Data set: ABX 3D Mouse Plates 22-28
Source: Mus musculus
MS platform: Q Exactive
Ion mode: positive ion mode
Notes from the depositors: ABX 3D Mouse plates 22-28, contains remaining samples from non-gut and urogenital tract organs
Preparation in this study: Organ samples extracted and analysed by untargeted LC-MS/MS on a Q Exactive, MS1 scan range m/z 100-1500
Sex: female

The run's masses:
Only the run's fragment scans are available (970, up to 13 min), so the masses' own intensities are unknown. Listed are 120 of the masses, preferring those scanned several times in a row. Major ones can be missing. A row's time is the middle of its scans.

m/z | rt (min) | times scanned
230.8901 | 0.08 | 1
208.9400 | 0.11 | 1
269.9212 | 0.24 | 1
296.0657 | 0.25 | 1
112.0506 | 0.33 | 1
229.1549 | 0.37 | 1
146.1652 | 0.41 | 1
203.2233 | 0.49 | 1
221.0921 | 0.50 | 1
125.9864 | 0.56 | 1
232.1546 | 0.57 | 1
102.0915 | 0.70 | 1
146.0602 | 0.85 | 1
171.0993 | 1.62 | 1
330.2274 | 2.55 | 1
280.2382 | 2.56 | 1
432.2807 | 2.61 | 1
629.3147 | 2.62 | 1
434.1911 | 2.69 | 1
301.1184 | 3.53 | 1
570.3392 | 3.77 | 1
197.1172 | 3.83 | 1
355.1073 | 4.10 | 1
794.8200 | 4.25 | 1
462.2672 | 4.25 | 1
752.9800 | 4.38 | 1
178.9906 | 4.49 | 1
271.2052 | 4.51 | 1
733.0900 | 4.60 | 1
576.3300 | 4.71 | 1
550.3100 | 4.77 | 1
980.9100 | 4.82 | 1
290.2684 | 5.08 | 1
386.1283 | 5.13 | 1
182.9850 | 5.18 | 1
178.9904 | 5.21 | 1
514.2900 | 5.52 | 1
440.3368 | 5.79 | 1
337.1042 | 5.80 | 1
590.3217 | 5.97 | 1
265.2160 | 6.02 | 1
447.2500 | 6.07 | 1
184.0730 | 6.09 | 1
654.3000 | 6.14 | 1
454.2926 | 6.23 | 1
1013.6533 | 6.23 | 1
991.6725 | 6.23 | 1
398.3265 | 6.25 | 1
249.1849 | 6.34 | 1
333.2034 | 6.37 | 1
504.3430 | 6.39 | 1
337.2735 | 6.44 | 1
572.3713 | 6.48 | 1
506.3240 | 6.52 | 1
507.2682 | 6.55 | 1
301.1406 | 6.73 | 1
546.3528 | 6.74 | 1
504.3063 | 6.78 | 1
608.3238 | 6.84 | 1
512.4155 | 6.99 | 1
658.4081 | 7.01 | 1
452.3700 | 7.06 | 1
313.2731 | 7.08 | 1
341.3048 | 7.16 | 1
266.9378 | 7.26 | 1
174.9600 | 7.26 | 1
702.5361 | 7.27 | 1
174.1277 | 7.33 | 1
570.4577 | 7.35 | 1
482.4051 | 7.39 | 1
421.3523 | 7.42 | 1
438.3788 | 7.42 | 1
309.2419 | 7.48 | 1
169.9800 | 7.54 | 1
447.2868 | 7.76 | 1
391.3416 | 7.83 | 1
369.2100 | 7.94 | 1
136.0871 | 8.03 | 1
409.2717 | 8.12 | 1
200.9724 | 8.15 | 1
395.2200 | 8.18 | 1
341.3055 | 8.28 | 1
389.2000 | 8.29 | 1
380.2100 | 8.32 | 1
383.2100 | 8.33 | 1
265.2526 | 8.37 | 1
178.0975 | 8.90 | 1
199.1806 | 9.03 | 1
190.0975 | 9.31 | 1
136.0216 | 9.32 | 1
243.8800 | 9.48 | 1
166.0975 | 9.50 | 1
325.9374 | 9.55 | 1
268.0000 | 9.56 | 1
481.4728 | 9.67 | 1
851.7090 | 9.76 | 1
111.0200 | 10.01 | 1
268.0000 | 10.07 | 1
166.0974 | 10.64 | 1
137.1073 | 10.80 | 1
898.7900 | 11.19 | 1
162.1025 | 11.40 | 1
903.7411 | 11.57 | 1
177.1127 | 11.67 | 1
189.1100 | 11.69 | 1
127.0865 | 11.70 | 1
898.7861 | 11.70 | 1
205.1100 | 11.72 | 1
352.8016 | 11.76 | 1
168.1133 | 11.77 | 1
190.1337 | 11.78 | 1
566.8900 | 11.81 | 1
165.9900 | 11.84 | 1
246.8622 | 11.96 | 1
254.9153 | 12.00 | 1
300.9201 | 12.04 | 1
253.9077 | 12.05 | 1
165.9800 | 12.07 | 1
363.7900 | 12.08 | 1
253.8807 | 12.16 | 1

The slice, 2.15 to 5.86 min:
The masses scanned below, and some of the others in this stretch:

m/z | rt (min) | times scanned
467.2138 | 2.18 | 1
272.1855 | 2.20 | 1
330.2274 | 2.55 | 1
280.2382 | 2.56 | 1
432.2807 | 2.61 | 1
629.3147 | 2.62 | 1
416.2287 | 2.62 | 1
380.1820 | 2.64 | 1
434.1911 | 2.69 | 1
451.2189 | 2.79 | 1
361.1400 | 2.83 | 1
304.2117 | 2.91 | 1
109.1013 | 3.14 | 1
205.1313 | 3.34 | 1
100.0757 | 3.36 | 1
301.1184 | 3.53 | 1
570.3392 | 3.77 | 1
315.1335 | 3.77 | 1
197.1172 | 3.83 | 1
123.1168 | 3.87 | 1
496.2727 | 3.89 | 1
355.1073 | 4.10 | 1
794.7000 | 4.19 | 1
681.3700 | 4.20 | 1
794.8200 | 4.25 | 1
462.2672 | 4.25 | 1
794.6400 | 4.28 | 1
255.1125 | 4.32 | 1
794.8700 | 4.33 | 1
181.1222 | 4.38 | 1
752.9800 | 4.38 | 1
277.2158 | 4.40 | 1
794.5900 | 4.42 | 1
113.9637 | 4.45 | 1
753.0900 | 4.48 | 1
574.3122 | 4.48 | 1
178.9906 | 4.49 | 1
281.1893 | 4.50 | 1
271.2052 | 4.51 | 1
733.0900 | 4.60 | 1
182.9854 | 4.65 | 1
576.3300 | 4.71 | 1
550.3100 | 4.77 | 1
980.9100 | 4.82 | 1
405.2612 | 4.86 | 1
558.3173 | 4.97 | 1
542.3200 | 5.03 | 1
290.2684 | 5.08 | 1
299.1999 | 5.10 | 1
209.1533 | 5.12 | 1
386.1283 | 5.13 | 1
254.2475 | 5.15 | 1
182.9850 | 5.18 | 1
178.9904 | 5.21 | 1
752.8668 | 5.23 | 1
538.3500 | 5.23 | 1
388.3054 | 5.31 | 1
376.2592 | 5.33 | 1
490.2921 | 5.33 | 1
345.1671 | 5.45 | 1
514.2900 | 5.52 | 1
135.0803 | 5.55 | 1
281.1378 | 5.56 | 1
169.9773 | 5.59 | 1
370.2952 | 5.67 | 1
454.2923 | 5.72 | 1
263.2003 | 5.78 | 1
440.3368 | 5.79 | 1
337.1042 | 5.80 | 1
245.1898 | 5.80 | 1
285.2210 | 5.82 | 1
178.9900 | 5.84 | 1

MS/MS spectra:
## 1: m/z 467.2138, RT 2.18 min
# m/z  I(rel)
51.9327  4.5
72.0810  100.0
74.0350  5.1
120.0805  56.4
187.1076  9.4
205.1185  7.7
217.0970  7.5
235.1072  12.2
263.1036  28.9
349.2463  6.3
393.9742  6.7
C21H31N4O8+; most likely C21H30N4O8 as [M+H]+. No structure assigned.
Ranked candidates for C21H30N4O8 [M+H]+: CC(C)C(NC(=O)C(CC(=O)O)NC(=O)C(N)Cc1ccccc1)C(=O)NC(CO)C(=O)O (in silico) (15%) | CC(C)C(NC(=O)C(Cc1ccccc1)NC(=O)C(N)CC(=O)O)C(=O)NC(CO)C(=O)O (in silico) (5%) | other (80%)
Peak assignments: 263.1036 C13H15N2O4+ | 235.1072 C12H15N2O3+ | 217.0970 C12H13N2O2+ | 205.1185 C8H17N2O4+ | 187.1076 C8H15N2O3+ | 120.0805 C8H10N+ | 72.0810 C4H10N+

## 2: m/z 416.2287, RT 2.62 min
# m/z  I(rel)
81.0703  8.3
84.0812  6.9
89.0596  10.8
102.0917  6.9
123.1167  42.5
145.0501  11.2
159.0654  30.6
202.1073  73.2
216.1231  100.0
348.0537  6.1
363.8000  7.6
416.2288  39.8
C20H34NO8+; most likely C20H33NO8 as [M+H]+. No structure assigned.
Peak assignments: 416.2288 C20H34NO8+ (precursor) | 216.1231 C10H18NO4+ | 202.1073 C9H16NO4+ | 159.0654 C7H11O4+ | 145.0501 C6H9O4+ | 123.1167 C9H15+ | 102.0917 C5H12NO+ | 89.0596 C4H9O2+ | 84.0812 C5H10N+ | 81.0703 C6H9+

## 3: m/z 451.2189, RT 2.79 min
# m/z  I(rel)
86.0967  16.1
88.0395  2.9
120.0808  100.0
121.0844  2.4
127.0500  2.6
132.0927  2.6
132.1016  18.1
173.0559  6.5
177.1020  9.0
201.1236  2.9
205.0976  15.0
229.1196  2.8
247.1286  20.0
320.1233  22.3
C21H31N4O7+; most likely C21H30N4O7 as [M+H]+. No structure assigned. Class: Polypeptides.
Ranked candidates for C21H30N4O7 [M+H]+: CC(C)CC(NC(=O)C(CC(=O)O)NC(=O)CNC(=O)C(N)Cc1ccccc1)C(=O)O (in silico) (7%) | CCC(C)C(NC(=O)C(CC(=O)O)NC(=O)CNC(=O)C(N)Cc1ccccc1)C(=O)O (in silico) (3%) | other (90%)
Peak assignments: 320.1233 C15H18N3O5+ | 247.1286 C10H19N2O5+ | 205.0976 C11H13N2O2+ | 177.1020 C10H13N2O+ | 173.0559 C6H9N2O4+ | 132.1016 C6H14NO2+ | 120.0808 C8H10N+ | 86.0967 C5H12N+

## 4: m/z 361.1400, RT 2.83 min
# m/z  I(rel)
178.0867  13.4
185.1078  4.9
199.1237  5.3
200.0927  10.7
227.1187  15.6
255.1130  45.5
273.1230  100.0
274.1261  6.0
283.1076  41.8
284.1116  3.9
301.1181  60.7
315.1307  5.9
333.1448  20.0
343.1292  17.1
C18H21N2O6+; most likely C18H20N2O6 as [M+H]+. No structure assigned.
Ranked candidates for C18H20N2O6 [M+H]+: CC1=C(CCC(=O)O)C(=Cc2[nH]c(C=O)c(C)c2CCC(=O)O)NC1=O (in silico) (9%) | Cc1c(-c2[nH]c(C=O)c(CCC(=O)O)c2C)[nH]c(C=O)c1CCC(=O)O (in silico) (3%) | Cc1c(C=O)[nH]c(-c2[nH]c(C=O)c(C)c2CCC(=O)O)c1CCC(=O)O (in silico) (3%) | other (85%)
Peak assignments: 343.1292 C18H19N2O5+ (H2O lost) | 333.1448 C17H21N2O5+ (CO lost) | 301.1181 C16H17N2O4+ (C2H4O2 lost) | 283.1076 C16H15N2O3+ (C2H6O3 lost) | 273.1230 C15H17N2O3+ (C3H4O3 lost) | 255.1130 C15H15N2O2+ | 227.1187 C14H15N2O+ | 200.0927 C9H14NO4+ | 199.1237 C13H15N2+ | 185.1078 C12H13N2+ | 178.0867 C10H12NO2+

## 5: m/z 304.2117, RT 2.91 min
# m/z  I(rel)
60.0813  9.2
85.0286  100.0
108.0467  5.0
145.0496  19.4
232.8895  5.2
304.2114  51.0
Lipid: CAR 8:0;O (C15H29NO5, [M+H]+). The places of the oxygens and of any double bond are not determined.
Peak assignments: 304.2114 C15H30NO5+ (precursor) | 145.0496 C6H9O4+ | 85.0286 C4H5O2+ | 60.0813 C3H10N+

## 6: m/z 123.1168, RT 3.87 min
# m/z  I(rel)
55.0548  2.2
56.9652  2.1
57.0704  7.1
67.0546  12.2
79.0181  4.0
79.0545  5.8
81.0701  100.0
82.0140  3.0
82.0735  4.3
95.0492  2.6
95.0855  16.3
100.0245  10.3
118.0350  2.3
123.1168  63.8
Ion formula C9H15+; adduct and structure open.
Peak assignments: 123.1168 C9H15+ (precursor) | 95.0855 C7H11+ (C2H4 lost) | 81.0701 C6H9+ (C3H6 lost) | 79.0545 C6H7+ (C3H8 lost) | 67.0546 C5H7+ (C4H8 lost) | 57.0704 C4H9+ (C5H6 lost)

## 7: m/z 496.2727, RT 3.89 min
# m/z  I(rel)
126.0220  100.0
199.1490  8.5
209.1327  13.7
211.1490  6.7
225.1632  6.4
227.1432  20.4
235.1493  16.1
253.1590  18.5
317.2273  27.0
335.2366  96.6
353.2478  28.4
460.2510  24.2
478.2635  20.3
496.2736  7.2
Ion formula C26H42NO6S+; adduct and structure open. Class: Steroids and steroid derivatives.
Peak assignments: 496.2736 C26H42NO6S+ (precursor) | 478.2635 C26H40NO5S+ (H2O lost) | 460.2510 C26H38NO4S+ (2 H2O lost) | 353.2478 C24H33O2+ | 335.2366 C24H31O+ | 317.2273 C24H29+ | 253.1590 C18H21O+ | 235.1493 C18H19+ | 227.1432 C16H19O+ | 225.1632 C17H21+ | 211.1490 C16H19+ | 209.1327 C16H17+ | 199.1490 C15H19+ | 126.0220 C2H8NO3S+

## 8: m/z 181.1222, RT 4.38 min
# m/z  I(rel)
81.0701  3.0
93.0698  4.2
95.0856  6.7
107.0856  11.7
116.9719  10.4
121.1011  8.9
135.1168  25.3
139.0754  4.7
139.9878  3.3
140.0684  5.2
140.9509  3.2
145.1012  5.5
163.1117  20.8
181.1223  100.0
Ion formula C11H17O2+; adduct and structure open. Possibly formed in the source.
Peak assignments: 181.1223 C11H17O2+ (precursor) | 163.1117 C11H15O+ (H2O lost) | 145.1012 C11H13+ (2 H2O lost) | 139.0754 C8H11O2+ (C3H6 lost) | 135.1168 C10H15+ (CH2O2 lost) | 121.1011 C9H13+ (C2H4O2 lost) | 107.0856 C8H11+ (C3H6O2 lost) | 95.0856 C7H11+ (C4H6O2 lost) | 93.0698 C7H9+ (C4H8O2 lost) | 81.0701 C6H9+

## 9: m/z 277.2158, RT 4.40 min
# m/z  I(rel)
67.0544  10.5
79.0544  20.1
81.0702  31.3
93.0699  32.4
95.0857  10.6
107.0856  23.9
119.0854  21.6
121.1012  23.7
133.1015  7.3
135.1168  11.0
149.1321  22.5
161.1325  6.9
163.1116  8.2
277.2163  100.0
Ion formula C18H29O2+; adduct and structure open. Class: Fatty Acyls.
Peak assignments: 277.2163 C18H29O2+ (precursor) | 163.1116 C11H15O+ | 161.1325 C12H17+ | 149.1321 C11H17+ | 135.1168 C10H15+ | 133.1015 C10H13+ | 121.1012 C9H13+ | 119.0854 C9H11+ | 107.0856 C8H11+ | 95.0857 C7H11+ | 93.0699 C7H9+ | 81.0702 C6H9+ | 79.0544 C6H7+ | 67.0544 C5H7+

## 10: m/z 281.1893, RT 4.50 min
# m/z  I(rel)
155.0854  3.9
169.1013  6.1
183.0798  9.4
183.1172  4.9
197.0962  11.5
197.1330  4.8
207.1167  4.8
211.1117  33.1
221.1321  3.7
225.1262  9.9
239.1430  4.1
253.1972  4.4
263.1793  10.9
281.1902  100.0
Ion formula C20H25O+; adduct and structure open.
Ranked candidates for C20H28O3 [M+H-2H2O]+: 15-deoxy-PGJ2, CCCCCC=CC=C1C(=O)C=CC1CC=CCCCC(=O)O (21%) | other (79%)
Peak assignments: 281.1902 C20H25O+ (precursor) | 263.1793 C20H23+ (H2O lost) | 239.1430 C17H19O+ (C3H6 lost) | 221.1321 C17H17+ (C3H8O lost) | 211.1117 C15H15O+ (C5H10 lost) | 207.1167 C16H15+ (C4H10O lost) | 197.1330 C15H17+ (C5H8O lost) | 197.0962 C14H13O+ (C6H12 lost) | 183.1172 C14H15+ (C6H10O lost) | 183.0798 C13H11O+ (C7H14 lost) | 169.1013 C13H13+ | 155.0854 C12H11+

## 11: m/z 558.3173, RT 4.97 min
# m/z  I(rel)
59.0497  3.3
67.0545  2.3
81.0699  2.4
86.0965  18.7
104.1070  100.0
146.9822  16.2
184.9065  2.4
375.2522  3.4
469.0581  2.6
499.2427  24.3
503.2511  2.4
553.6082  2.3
C26H50NNaO8P+; most likely C26H50NO8P as [M+Na]+. No structure assigned. Class: Glycerophospholipids.
Peak assignments: 499.2427 C23H41NaO8P+ (C3H9N lost) | 146.9822 C2H5NaO4P+ | 104.1070 C5H14NO+ | 86.0965 C5H12N+

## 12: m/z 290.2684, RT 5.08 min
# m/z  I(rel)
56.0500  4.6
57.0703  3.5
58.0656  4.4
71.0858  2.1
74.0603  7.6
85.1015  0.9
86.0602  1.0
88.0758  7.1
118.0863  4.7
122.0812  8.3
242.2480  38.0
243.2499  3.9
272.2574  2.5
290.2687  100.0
Ion formula C16H36NO3+; adduct and structure open. Class: Organonitrogen compounds.
Peak assignments: 290.2687 C16H36NO3+ (precursor) | 242.2480 C15H32NO+ (CH4O2 lost) | 122.0812 C4H12NO3+ | 118.0863 C5H12NO2+ | 88.0758 C4H10NO+ | 74.0603 C3H8NO+ | 71.0858 C5H11+ | 58.0656 C3H8N+ | 57.0703 C4H9+ | 56.0500 C3H6N+

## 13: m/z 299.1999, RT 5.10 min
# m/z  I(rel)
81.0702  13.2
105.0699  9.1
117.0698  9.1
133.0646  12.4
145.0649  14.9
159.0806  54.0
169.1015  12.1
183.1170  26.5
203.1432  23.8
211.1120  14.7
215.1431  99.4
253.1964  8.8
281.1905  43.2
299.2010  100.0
Ion formula C20H27O2+; adduct and structure open.
Peak assignments: 299.2010 C20H27O2+ (precursor) | 281.1905 C20H25O+ (H2O lost) | 215.1431 C15H19O+ (C5H8O lost) | 211.1120 C15H15O+ (C5H12O lost) | 203.1432 C14H19O+ (C6H8O lost) | 183.1170 C14H15+ | 169.1015 C13H13+ | 159.0806 C11H11O+ | 145.0649 C10H9O+ | 133.0646 C9H9O+ | 117.0698 C9H9+ | 105.0699 C8H9+ | 81.0702 C6H9+

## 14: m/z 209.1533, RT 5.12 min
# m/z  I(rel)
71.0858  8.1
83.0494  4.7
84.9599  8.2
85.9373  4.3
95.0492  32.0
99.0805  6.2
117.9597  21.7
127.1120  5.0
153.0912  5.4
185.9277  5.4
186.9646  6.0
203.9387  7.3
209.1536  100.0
Ion formula C13H21O2+; adduct and structure open.
Peak assignments: 209.1536 C13H21O2+ (precursor) | 153.0912 C9H13O2+ (C4H8 lost) | 127.1120 C8H15O+ (C5H6O lost) | 99.0805 C6H11O+ | 95.0492 C6H7O+ | 83.0494 C5H7O+ | 71.0858 C5H11+

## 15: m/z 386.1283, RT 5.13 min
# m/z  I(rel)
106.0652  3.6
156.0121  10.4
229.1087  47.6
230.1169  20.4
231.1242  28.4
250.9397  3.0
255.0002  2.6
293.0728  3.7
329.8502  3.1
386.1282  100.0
C18H20N5O3S+; most likely C18H19N5O3S as [M+H]+. No structure assigned.
Ranked candidates for C18H19N5O3S [M+H]+: Nc1ccc(S(=O)(=O)Nc2nc3ccccc3nc2N2CCOCC2)cc1 (11%) | other (89%)
Peak assignments: 386.1282 C18H20N5O3S+ (precursor) | 231.1242 C12H15N4O+ | 230.1169 C14H16NO2+ | 229.1087 C12H13N4O+ | 156.0121 C6H6NO2S+ | 106.0652 C7H8N+

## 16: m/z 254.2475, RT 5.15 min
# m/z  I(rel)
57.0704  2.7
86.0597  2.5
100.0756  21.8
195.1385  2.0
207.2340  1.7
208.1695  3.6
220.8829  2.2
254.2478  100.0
Ion formula C16H32NO+; adduct and structure open.
Peak assignments: 254.2478 C16H32NO+ (precursor) | 100.0756 C5H10NO+ | 86.0597 C4H8NO+ | 57.0704 C4H9+

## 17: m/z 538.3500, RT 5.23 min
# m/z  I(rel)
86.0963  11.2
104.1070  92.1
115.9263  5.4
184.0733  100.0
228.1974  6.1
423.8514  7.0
Lipid LPC 18:1;O (C26H52NO8P, [M+H]+); chains and positions are not fixed.
Peak assignments: 184.0733 C5H15NO4P+ | 104.1070 C5H14NO+ | 86.0963 C5H12N+

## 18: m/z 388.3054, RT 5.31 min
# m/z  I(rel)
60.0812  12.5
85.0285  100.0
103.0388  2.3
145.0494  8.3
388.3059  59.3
Fragments are those of a acylcarnitine. Mass fits CAR 14:0;O, C21H41NO5, as [M+H]+. The places of the oxygens and of any double bond are not determined.
Peak assignments: 388.3059 C21H42NO5+ (precursor) | 145.0494 C6H9O4+ | 85.0285 C4H5O2+ | 60.0812 C3H10N+

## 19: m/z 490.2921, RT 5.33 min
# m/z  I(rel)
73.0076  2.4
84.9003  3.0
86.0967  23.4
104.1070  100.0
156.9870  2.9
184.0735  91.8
Lipid: LPC 16:3 (C24H44NO7P, [M+H]+). The chain is known only by its carbons and double bonds.
Peak assignments: 184.0735 C5H15NO4P+ | 104.1070 C5H14NO+ | 86.0967 C5H12N+

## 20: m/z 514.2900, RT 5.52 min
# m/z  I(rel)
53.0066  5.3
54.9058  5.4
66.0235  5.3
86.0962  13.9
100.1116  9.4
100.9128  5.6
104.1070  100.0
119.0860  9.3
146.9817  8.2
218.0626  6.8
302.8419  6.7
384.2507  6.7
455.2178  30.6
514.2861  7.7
Lipid LPC 16:2 (C24H46NO7P, [M+Na]+); chains and positions are not fixed.
Peak assignments: 514.2861 C24H46NNaO7P+ (precursor) | 455.2178 C21H37NaO7P+ (C3H9N lost) | 146.9817 C2H5NaO4P+ | 119.0860 C9H11+ | 104.1070 C5H14NO+ | 100.1116 C6H14N+ | 86.0962 C5H12N+

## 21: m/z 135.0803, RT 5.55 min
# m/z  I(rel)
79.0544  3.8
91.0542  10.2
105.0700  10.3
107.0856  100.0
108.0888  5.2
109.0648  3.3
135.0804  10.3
Ion formula C9H11O+; adduct and structure open.
Peak assignments: 135.0804 C9H11O+ (precursor) | 107.0856 C8H11+ (CO lost) | 105.0700 C8H9+ (CH2O lost) | 91.0542 C7H7+ (C2H4O lost)

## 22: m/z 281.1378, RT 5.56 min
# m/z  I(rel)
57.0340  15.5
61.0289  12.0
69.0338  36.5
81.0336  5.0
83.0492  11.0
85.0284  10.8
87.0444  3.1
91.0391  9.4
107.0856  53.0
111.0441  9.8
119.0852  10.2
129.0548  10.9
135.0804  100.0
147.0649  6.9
Ion formula C15H21O5+; adduct and structure open.
Ranked candidates for C15H22O6 [M+H-H2O]+: Cc1ccc(C2OC(CO)C(O)C(C(O)CO)O2)cc1C (27%) | Cc1ccc(C2OCC(O)C(C(O)C(O)CO)O2)cc1C (9%) | Cc1ccc(C2OCC(O)C(C(O)C(O)CO)O2)c(C)c1 (7%) | other (57%)
Peak assignments: 147.0649 C6H11O4+ | 135.0804 C9H11O+ | 129.0548 C6H9O3+ | 119.0852 C9H11+ | 111.0441 C6H7O2+ | 107.0856 C8H11+ | 91.0391 C3H7O3+ | 85.0284 C4H5O2+ | 83.0492 C5H7O+ | 81.0336 C5H5O+ | 69.0338 C4H5O+ | 61.0289 C2H5O2+ | 57.0340 C3H5O+

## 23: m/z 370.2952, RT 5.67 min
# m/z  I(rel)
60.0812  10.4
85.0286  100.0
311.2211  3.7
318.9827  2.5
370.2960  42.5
Lipid: CAR 14:1 (C21H39NO4, [M+H]+).
Peak assignments: 370.2960 C21H40NO4+ (precursor) | 85.0286 C4H5O2+ | 60.0812 C3H10N+

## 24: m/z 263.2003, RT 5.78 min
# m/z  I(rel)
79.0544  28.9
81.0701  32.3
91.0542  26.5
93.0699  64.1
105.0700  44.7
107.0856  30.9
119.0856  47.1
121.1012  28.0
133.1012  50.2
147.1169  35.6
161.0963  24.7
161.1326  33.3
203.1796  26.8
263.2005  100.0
Ion formula C17H27O2+; adduct and structure open.
Peak assignments: 263.2005 C17H27O2+ (precursor) | 203.1796 C15H23+ (C2H4O2 lost) | 161.1326 C12H17+ | 161.0963 C11H13O+ | 147.1169 C11H15+ | 133.1012 C10H13+ | 121.1012 C9H13+ | 119.0856 C9H11+ | 107.0856 C8H11+ | 105.0700 C8H9+ | 93.0699 C7H9+ | 91.0542 C7H7+ | 81.0701 C6H9+ | 79.0544 C6H7+

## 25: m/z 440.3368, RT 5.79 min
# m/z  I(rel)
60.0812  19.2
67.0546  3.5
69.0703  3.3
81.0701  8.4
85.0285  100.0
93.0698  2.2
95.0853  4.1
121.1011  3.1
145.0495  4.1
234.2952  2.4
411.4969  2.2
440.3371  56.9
Lipid: CAR 18:2;O (C25H45NO5, [M+H]+). The places of the oxygens and of any double bond are not determined.
Peak assignments: 440.3371 C25H46NO5+ (precursor) | 145.0495 C6H9O4+ | 95.0853 C7H11+ | 85.0285 C4H5O2+ | 81.0701 C6H9+ | 60.0812 C3H10N+

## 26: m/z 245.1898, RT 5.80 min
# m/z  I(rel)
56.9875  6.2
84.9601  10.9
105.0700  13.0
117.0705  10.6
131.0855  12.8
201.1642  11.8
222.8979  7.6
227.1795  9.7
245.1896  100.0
Ion formula C17H25O+; adduct and structure open.
Peak assignments: 245.1896 C17H25O+ (precursor) | 227.1795 C17H23+ (H2O lost) | 201.1642 C15H21+ (C2H4O lost) | 131.0855 C10H11+ | 117.0705 C9H9+ | 105.0700 C8H9+

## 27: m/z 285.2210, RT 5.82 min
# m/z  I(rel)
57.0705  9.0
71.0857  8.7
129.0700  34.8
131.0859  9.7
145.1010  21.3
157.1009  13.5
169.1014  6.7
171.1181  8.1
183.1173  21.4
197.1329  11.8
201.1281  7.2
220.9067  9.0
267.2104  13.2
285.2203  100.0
Ion formula C20H29O+; adduct and structure open.
Peak assignments: 285.2203 C20H29O+ (precursor) | 267.2104 C20H27+ (H2O lost) | 201.1281 C14H17O+ (C6H12 lost) | 197.1329 C15H17+ (C5H12O lost) | 183.1173 C14H15+ | 169.1014 C13H13+ | 157.1009 C12H13+ | 145.1010 C11H13+ | 131.0859 C10H11+ | 129.0700 C10H9+ | 71.0857 C5H11+ | 57.0705 C4H9+

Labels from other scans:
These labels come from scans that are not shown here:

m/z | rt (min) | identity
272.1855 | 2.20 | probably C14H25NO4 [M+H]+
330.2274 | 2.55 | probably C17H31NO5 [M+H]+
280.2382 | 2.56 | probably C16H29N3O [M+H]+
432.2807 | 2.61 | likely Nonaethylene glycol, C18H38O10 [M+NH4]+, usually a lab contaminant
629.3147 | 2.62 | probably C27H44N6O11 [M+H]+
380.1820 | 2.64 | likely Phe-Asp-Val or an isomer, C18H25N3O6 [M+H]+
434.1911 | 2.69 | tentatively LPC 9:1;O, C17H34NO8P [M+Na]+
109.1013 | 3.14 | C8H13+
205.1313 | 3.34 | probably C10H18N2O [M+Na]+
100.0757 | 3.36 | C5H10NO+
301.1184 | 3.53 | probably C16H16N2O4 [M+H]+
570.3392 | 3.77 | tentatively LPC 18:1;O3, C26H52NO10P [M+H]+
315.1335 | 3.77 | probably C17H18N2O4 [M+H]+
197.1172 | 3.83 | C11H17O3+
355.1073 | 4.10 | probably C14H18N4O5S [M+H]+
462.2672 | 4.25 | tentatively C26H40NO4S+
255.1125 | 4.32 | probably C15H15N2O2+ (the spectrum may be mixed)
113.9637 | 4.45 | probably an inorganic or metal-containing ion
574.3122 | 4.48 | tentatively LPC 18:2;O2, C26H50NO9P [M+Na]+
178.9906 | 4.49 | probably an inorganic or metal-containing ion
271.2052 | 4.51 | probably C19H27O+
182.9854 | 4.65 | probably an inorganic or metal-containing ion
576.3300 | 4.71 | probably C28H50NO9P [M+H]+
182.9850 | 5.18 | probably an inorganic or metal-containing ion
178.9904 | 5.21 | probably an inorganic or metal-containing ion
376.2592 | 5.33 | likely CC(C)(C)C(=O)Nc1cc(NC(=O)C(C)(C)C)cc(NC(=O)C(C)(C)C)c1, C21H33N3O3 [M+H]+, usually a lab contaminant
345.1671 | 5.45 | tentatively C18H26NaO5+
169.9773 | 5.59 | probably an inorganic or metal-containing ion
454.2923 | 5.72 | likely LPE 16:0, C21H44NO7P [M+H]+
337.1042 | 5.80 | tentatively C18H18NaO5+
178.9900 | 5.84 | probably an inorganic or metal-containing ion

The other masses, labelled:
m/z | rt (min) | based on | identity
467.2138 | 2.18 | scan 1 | probably C21H30N4O8 [M+H]+
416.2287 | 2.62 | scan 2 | probably C20H33NO8 [M+H]+
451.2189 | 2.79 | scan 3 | probably C21H30N4O7 [M+H]+
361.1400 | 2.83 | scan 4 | probably C18H20N2O6 [M+H]+
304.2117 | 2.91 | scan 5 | CAR 8:0;O, C15H29NO5 [M+H]+
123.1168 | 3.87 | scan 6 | C9H15+
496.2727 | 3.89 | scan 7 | C26H42NO6S+
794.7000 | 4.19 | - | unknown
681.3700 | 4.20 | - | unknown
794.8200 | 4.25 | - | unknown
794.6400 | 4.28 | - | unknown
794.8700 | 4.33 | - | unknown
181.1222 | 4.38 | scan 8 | C11H17O2+
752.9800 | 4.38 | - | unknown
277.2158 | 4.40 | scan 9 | C18H29O2+
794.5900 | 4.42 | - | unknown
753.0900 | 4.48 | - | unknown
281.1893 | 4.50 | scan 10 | C20H25O+
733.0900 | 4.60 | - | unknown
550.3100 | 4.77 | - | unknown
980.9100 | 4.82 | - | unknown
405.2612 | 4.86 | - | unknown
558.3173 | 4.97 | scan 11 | probably C26H50NO8P [M+Na]+
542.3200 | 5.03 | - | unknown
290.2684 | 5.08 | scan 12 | C16H36NO3+
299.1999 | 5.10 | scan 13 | C20H27O2+
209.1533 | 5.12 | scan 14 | C13H21O2+
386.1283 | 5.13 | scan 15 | probably C18H19N5O3S [M+H]+
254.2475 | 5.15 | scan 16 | C16H32NO+
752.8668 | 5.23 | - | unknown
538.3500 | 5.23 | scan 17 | LPC 18:1;O, C26H52NO8P [M+H]+
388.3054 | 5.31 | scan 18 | CAR 14:0;O, C21H41NO5 [M+H]+
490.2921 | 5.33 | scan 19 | LPC 16:3, C24H44NO7P [M+H]+
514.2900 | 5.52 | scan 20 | LPC 16:2, C24H46NO7P [M+Na]+
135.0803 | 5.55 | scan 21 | C9H11O+
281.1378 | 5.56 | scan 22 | C15H21O5+
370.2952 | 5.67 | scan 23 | CAR 14:1, C21H39NO4 [M+H]+
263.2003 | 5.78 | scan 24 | C17H27O2+
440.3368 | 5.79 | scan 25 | CAR 18:2;O, C25H45NO5 [M+H]+
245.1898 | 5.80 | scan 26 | C17H25O+
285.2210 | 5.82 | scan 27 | C20H29O+